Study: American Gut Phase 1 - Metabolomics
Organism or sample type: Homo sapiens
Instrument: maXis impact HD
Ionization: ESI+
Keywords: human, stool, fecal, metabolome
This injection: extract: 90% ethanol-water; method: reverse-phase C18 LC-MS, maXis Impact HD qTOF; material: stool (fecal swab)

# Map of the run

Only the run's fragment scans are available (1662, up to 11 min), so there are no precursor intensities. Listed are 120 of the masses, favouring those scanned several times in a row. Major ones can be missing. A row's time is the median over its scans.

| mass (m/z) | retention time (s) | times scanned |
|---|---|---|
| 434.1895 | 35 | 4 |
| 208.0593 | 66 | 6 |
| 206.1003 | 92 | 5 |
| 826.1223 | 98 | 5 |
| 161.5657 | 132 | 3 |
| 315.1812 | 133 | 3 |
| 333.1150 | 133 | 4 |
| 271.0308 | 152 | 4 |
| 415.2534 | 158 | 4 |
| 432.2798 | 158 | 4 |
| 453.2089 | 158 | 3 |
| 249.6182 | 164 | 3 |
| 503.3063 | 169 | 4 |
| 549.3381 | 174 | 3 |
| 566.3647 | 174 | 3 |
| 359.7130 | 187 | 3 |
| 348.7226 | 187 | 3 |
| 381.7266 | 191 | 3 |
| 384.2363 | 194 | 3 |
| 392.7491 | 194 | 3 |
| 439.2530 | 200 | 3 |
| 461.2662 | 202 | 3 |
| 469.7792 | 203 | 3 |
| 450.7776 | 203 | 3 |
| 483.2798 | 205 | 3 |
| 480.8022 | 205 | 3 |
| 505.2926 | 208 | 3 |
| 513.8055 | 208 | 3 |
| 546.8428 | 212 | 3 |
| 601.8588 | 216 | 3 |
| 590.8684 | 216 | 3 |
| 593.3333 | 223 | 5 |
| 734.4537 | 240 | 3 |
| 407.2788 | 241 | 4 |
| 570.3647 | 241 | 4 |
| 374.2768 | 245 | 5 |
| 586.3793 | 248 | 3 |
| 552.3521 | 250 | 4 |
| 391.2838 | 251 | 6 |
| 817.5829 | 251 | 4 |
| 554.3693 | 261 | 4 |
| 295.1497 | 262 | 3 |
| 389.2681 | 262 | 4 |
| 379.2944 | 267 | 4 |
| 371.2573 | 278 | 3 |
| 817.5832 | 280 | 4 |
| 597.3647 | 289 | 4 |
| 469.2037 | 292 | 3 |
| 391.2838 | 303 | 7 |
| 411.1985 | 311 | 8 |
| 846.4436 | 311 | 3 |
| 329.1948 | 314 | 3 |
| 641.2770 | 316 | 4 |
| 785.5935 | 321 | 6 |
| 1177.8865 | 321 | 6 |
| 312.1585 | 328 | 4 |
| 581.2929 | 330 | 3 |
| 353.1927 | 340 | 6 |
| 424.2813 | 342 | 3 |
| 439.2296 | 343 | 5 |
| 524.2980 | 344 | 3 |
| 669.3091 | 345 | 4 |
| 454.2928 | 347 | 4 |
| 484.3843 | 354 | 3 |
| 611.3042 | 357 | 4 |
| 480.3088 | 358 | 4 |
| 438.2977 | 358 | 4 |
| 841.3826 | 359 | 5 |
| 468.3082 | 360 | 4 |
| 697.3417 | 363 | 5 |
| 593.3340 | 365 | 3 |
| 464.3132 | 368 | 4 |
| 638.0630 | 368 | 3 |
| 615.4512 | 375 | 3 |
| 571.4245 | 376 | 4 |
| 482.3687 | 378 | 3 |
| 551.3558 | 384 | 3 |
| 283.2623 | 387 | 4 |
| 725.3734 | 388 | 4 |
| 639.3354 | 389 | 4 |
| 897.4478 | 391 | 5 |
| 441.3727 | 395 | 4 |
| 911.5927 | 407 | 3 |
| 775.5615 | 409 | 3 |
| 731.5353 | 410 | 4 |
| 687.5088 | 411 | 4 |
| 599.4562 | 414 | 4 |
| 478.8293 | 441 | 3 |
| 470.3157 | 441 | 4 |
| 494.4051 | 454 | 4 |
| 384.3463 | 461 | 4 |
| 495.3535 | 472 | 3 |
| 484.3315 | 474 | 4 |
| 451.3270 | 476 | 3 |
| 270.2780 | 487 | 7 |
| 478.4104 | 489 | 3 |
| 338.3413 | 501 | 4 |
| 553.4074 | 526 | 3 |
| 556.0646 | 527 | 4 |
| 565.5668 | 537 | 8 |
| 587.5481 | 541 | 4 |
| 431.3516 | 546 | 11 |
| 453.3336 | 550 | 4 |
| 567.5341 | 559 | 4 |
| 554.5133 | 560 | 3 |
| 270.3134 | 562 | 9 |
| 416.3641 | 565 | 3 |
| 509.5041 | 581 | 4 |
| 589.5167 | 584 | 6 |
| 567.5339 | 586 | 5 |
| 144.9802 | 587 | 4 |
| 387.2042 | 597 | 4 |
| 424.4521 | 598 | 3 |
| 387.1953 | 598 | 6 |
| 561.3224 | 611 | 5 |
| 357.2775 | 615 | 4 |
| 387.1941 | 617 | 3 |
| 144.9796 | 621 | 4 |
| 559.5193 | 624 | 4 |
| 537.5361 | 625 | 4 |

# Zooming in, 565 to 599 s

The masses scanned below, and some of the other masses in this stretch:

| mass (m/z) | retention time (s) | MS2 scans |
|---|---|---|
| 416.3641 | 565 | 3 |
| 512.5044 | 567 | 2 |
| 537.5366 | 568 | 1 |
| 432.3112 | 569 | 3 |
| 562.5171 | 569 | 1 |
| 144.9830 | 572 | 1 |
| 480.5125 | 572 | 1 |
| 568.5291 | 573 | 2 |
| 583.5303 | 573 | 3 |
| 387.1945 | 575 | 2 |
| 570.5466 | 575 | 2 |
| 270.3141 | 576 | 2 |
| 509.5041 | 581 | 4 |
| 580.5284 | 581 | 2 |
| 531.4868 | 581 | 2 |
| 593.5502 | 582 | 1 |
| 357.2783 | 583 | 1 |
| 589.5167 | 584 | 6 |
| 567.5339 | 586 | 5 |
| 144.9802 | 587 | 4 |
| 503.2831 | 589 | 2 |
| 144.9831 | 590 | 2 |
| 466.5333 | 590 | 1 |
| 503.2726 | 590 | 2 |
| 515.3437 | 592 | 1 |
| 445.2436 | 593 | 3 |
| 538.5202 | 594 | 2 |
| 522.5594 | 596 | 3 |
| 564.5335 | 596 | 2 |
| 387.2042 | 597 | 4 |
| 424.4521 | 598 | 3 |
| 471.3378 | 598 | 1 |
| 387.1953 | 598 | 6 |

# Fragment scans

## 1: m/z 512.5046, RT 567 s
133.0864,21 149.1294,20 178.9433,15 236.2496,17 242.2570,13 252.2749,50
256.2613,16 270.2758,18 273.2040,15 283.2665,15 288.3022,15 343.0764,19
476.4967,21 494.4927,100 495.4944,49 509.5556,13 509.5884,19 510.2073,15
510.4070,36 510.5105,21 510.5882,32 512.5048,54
Tentative composition C32H66NO3+. Some main peaks are unassigned, so the spectrum may be mixed.

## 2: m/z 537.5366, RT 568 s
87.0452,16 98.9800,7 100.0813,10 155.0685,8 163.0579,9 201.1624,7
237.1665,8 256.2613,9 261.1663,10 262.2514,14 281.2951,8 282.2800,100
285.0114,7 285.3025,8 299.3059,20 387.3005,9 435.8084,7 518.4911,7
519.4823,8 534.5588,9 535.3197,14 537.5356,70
Likely formula C34H68N2O2 ([M+H]+, ion C34H69N2O2+). Class: Fatty Acyls.
Candidates for C34H68N2O2 [M+H]+, with the chance of each: N-[2-(hexadecanoylamino)ethyl]hexadecanamide, CCCCCCCCCCCCCCCC(=O)NCCNC(=O)CCCCCCCCCCCCCCC (0.39); 2-hexyl-N-[2-(2-hexyldecanoylamino)ethyl]decanamide, CCCCCCCCC(CCCCCC)C(=O)NCCNC(=O)C(CCCCCC)CCCCCCCC (0.05); something else (0.56)
Annotated peaks: 537.5356 = precursor; 299.3059 = C18H39N2O+; 282.2800 = C18H36NO+; 281.2951 = C18H37N2+; 262.2514 = C18H32N+; 256.2613 = C16H34NO+; 201.1624 = C15H21+

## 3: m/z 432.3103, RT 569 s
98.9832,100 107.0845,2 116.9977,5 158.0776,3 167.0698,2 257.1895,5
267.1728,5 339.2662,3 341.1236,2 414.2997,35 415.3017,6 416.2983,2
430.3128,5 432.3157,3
Tentative composition C26H42NO4+. A better scan would help confirm this. Some main peaks are unassigned, so the spectrum may be mixed.

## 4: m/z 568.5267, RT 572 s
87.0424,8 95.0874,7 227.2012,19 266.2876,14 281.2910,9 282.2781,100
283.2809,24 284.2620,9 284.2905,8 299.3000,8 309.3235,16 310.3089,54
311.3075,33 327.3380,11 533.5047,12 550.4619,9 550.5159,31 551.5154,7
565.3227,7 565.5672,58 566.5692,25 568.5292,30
Tentative composition C35H70NO4+.
Annotated peaks: 568.5292 = precursor; 550.5159 = C35H68NO3+ (H2O lost); 310.3089 = C20H40NO+; 282.2781 = C18H36NO+; 227.2012 = C14H27O2+

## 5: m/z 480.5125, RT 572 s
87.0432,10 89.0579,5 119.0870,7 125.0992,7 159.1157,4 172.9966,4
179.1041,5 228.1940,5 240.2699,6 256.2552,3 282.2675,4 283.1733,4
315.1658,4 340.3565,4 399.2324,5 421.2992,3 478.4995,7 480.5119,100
Tentative composition C32H66NO+. A better scan would help confirm this.

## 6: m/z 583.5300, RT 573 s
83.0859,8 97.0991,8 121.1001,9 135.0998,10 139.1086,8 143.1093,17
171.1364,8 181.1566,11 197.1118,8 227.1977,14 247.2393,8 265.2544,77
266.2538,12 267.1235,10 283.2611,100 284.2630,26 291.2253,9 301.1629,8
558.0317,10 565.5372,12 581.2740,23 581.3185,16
Tentative composition C36H71O5+. A better scan would help confirm this.

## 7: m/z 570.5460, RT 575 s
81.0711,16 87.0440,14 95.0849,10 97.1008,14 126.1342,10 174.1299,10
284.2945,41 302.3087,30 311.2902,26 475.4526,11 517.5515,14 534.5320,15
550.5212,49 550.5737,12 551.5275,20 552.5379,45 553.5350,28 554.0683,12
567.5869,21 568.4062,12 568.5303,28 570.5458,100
Tentative composition C35H72NO4+.

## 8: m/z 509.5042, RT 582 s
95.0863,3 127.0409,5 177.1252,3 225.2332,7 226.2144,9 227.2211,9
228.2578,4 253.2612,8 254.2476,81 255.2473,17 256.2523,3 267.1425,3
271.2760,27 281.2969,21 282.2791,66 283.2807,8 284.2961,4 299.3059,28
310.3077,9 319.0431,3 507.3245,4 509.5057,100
Likely formula C32H64N2O2 ([M+H]+, ion C32H65N2O2+). Class: Fatty Acyls.
Candidates for C32H64N2O2 [M+H]+, with the chance of each: N-[2-(tetradecanoylamino)ethyl]hexadecanamide, CCCCCCCCCCCCCCCC(=O)NCCNC(=O)CCCCCCCCCCCCC (0.50); something else (0.50)
Annotated peaks: 509.5057 = precursor; 310.3077 = C20H40NO+; 299.3059 = C18H39N2O+; 284.2961 = C18H38NO+; 282.2791 = C18H36NO+; 271.2760 = C16H35N2O+; 254.2476 = C16H32NO+; 226.2144 = C14H28NO+; 225.2332 = C14H29N2+

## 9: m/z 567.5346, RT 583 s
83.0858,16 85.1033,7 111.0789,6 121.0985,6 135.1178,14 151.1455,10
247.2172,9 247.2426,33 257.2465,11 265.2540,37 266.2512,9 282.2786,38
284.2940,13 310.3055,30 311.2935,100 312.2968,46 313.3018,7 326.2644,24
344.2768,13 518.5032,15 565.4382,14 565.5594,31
Composition C36H71O4+; not identified further. Class: Fatty Acyls.
Annotated peaks: 311.2935 = C20H39O2+; 265.2540 = C18H33O+; 257.2465 = C16H33O2+; 247.2426 = C18H31+; 135.1178 = C10H15+; 83.0858 = C6H11+

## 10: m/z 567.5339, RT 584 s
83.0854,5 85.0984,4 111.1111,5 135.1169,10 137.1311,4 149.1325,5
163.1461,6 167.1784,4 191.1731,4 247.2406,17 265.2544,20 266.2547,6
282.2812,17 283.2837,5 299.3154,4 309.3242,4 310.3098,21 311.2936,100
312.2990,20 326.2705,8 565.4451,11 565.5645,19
Composition C36H71O4+; not identified further. Class: Fatty Acyls.
Annotated peaks: 311.2936 = C20H39O2+; 247.2406 = C18H31+; 167.1784 = C12H23+; 149.1325 = C11H17+; 137.1311 = C10H17+; 135.1169 = C10H15+; 83.0854 = C6H11+

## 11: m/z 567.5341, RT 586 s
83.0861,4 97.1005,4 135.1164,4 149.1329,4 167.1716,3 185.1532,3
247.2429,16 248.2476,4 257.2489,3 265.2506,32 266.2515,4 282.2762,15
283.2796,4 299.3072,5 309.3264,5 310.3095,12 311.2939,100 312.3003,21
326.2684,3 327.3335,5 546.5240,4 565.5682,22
Composition C36H71O4+; not identified further.
Annotated peaks: 311.2939 = C20H39O2+; 265.2506 = C18H33O+; 247.2429 = C18H31+; 135.1164 = C10H15+

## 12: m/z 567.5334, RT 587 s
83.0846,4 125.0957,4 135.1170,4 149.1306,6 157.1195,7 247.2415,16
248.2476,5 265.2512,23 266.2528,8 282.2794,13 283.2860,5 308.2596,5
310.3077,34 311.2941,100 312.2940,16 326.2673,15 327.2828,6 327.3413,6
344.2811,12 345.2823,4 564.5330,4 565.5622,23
Composition C36H71O4+; not identified further. Class: Fatty Acyls.
Annotated peaks: 311.2941 = C20H39O2+; 265.2512 = C18H33O+; 247.2415 = C18H31+; 135.1170 = C10H15+

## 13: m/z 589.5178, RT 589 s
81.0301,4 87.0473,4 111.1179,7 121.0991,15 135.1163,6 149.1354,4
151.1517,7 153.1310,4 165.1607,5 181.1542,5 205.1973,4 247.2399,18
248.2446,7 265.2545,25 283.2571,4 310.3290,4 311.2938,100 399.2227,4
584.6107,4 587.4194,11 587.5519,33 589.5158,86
Likely formula C36H70O4 ([M+Na]+, ion C36H70NaO4+). Class: Fatty Acyls. Another ion of the same compound would help confirm this.
Annotated peaks: 589.5158 = precursor; 311.2938 = C20H39O2+; 135.1163 = C10H15+

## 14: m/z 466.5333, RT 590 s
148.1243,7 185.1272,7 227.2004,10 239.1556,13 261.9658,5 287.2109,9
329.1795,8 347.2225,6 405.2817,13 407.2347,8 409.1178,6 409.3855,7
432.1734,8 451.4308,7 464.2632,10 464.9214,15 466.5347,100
Tentative composition C32H68N+. A better scan would help confirm this.

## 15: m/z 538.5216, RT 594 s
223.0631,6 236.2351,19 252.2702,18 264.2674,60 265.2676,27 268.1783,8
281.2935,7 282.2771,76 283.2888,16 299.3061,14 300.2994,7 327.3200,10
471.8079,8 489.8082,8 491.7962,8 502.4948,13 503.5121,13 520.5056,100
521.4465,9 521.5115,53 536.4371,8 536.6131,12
ceramide; Cer 34:1;O2; C34H67NO3; [M+H]+.
Annotated peaks: 520.5056 = C34H66NO2+ (H2O lost); 502.4948 = C34H64NO+ (2 H2O lost); 282.2771 = C18H36NO+; 264.2674 = C18H34N+; 236.2351 = C16H30N+

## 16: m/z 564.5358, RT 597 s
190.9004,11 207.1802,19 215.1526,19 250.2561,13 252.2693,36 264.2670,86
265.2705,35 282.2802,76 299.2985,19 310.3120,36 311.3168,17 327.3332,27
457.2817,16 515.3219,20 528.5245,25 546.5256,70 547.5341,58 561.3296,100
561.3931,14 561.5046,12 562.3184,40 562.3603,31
The fragments point to ceramide: Cer 18:1;O2/18:1, C36H69NO3, [M+H]+.
Annotated peaks: 546.5256 = C36H68NO2+ (H2O lost); 310.3120 = C20H40NO+; 282.2802 = C18H36NO+; 264.2670 = C18H34N+; 252.2693 = C17H34N+

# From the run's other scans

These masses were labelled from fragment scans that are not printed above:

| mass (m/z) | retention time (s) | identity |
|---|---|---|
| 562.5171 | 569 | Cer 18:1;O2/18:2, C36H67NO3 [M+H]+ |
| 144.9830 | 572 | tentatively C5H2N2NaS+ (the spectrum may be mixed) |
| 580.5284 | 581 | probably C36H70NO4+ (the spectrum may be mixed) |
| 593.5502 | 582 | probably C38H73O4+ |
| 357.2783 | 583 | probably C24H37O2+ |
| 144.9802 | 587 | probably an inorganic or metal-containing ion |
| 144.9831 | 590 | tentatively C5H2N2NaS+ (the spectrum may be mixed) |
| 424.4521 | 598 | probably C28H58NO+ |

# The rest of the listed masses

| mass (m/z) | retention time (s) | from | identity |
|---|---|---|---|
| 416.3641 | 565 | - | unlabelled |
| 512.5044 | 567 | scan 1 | tentatively C32H66NO3+ (the spectrum may be mixed) |
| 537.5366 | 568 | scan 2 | probably C34H68N2O2 [M+H]+ |
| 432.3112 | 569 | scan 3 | tentatively C26H42NO4+ (the spectrum may be mixed) |
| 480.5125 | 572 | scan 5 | tentatively C32H66NO+ |
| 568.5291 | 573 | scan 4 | tentatively C35H70NO4+ |
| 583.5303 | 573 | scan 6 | tentatively C36H71O5+ |
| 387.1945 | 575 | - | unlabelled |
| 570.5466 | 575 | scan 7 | tentatively C35H72NO4+ |
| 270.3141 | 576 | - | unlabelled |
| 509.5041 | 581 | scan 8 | probably C32H64N2O2 [M+H]+ |
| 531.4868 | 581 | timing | probably [M+Na]+ of the molecule that gives 509.5041 (C32H64N2O2) |
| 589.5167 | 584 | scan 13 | probably C36H70O4 [M+Na]+ |
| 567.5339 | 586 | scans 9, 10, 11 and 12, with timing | probably [M+H]+ of the molecule that gives 589.5167 (C36H70O4) |
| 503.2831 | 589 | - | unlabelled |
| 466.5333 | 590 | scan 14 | tentatively C32H68N+ |
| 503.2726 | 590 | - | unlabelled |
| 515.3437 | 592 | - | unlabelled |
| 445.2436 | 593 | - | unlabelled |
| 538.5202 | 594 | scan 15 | Cer 34:1;O2, C34H67NO3 [M+H]+ |
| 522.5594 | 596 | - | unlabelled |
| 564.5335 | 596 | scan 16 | Cer 18:1;O2/18:1, C36H69NO3 [M+H]+ |
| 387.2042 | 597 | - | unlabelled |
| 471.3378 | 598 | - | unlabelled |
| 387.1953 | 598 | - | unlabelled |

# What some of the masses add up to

- At 581 s, 2 masses probably come from one molecule, C32H64N2O2: 509.5041 [M+H]+ and 531.4868 [M+Na]+.
- At 584 s, 2 masses probably come from one molecule, C36H70O4: 589.5167 [M+Na]+ and 567.5339 [M+H]+.